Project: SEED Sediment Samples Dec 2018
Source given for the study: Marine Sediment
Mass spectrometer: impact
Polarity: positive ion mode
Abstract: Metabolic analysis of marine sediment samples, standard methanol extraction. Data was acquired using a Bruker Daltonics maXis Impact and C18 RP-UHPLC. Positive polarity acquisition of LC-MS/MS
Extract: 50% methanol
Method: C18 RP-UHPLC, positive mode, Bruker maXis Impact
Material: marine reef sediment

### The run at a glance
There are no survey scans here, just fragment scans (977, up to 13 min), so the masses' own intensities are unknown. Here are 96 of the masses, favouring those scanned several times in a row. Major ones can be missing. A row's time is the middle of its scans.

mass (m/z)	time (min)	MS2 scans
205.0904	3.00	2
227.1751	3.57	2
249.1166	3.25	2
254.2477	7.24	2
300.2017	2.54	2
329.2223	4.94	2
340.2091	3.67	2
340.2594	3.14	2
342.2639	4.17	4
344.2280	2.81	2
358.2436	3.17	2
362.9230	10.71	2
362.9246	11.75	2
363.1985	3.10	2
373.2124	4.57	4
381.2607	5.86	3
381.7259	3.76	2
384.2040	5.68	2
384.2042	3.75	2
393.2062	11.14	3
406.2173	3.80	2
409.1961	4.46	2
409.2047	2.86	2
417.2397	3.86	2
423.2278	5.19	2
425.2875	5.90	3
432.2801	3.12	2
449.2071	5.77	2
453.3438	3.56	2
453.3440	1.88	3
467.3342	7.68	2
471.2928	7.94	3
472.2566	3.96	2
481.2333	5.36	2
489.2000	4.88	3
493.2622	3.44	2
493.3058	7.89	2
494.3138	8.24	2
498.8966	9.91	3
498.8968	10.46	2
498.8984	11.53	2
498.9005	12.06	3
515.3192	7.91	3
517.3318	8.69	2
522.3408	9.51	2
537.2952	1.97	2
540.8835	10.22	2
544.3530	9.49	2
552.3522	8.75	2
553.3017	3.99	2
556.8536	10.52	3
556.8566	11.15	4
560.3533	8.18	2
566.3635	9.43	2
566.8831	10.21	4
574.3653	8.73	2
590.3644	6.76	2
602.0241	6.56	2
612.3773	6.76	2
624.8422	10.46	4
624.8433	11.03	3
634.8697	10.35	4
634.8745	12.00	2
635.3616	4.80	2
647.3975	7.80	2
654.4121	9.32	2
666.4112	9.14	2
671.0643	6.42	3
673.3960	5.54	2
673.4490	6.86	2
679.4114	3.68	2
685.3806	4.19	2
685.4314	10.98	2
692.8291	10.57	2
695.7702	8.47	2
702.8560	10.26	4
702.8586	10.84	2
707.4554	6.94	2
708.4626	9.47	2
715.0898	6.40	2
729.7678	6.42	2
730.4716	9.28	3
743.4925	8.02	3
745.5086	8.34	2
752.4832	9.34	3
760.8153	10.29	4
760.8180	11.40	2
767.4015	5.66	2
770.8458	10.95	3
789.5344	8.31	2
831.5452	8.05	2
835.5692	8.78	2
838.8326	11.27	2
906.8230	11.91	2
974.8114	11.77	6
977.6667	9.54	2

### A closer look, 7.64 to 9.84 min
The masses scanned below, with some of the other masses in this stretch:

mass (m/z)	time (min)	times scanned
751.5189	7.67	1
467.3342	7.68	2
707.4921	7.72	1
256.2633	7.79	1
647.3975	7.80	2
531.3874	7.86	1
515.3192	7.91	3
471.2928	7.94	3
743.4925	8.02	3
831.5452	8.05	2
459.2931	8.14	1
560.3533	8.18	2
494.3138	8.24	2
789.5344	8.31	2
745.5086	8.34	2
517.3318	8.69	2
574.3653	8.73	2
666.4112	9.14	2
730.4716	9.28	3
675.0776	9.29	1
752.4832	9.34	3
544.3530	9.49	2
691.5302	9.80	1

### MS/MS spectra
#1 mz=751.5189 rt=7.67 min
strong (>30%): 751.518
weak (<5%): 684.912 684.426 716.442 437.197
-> Best ion formula, uncertain: C37H76NaO13+. This ion alone may not settle the call.

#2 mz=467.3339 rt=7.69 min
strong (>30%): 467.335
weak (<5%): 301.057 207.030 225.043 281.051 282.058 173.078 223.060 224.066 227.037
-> Likely siloxane background ion. This scan alone may not settle the call. (p = 0.93)

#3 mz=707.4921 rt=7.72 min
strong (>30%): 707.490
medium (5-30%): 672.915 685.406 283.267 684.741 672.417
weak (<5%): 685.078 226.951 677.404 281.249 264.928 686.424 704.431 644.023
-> Best ion formula, uncertain: C35H72NaO12+. This ion alone may not settle the call.

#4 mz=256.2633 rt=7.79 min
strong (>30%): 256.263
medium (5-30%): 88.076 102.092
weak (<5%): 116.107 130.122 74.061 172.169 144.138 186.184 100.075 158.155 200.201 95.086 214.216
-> Likely Palmitamide, CCCCCCCCCCCCCCCC(N)=O or a close isomer (C16H33NO, [M+H]+). (p = 0.75).
Peaks:
256.263 precursor
214.216 C13H28NO+
200.201 C12H26NO+
186.184 C11H24NO+
172.169 C10H22NO+
144.138 C8H18NO+
130.122 C7H16NO+
116.107 C6H14NO+
102.092 C5H12NO+
100.075 C5H10NO+
95.086 C7H11+
88.076 C4H10NO+
74.061 C3H8NO+

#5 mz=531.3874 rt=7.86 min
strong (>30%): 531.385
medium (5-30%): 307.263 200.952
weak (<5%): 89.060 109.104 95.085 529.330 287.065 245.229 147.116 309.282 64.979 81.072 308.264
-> Small ions: 95.085 C7H11+, 89.060 C4H9O2+. Possible markers: 89.060 (polyethylene glycol unit).

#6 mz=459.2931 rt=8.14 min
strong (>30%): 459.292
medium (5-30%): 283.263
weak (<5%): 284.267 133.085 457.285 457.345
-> Tentative formulas, best first: C28H43O3S+ 0.57.

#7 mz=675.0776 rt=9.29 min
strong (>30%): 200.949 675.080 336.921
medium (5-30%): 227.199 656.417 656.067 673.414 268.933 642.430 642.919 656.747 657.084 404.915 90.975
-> Likely inorganic or metal-containing ion. (p = 0.80)

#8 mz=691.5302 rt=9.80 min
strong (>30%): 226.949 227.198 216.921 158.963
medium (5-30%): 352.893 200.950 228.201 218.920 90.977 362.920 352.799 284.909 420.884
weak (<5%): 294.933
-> Likely inorganic or metal-containing ion. (p = 0.80)

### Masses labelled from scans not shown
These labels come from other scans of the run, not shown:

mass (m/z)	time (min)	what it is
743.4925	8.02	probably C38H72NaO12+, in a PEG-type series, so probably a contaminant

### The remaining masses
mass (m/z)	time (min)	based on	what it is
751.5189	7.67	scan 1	tentatively C37H76NaO13+
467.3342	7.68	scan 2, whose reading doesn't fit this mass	unknown
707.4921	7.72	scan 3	tentatively C35H72NaO12+
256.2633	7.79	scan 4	likely Palmitamide or an isomer, C16H33NO [M+H]+, usually a lab contaminant
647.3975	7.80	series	probably a PEG-type polymer or detergent, in a series with steps of C2H4O
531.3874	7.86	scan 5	unknown
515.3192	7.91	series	probably a PEG-type polymer or detergent, in a series with steps of C2H4O
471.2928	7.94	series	probably a PEG-type polymer or detergent, in a series with steps of C2H4O
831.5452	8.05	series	probably a PEG-type polymer or detergent, in a series with steps of C2H4O
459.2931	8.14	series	probably a PEG-type polymer or detergent, in a series with steps of C2H4O
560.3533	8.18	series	probably a PEG-type polymer or detergent, in a series with steps of C2H4O
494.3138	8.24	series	probably a PEG-type polymer or detergent, in a series with steps of C2H4O
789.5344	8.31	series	probably a PEG-type polymer or detergent, in a series with steps of C2H4O
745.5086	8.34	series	probably a PEG-type polymer or detergent, in a series with steps of C2H4O
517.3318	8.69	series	probably a PEG-type polymer or detergent, in a series with steps of C2H4O
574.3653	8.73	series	probably a PEG-type polymer or detergent, in a series with steps of C2H4O
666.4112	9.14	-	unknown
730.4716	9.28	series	probably a PEG-type polymer or detergent, in a series with steps of C2H4O
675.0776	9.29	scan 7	probably an inorganic or metal-containing ion
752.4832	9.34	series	probably a PEG-type polymer or detergent, in a series with steps of C2H4O
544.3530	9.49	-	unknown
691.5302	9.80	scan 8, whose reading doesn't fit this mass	unknown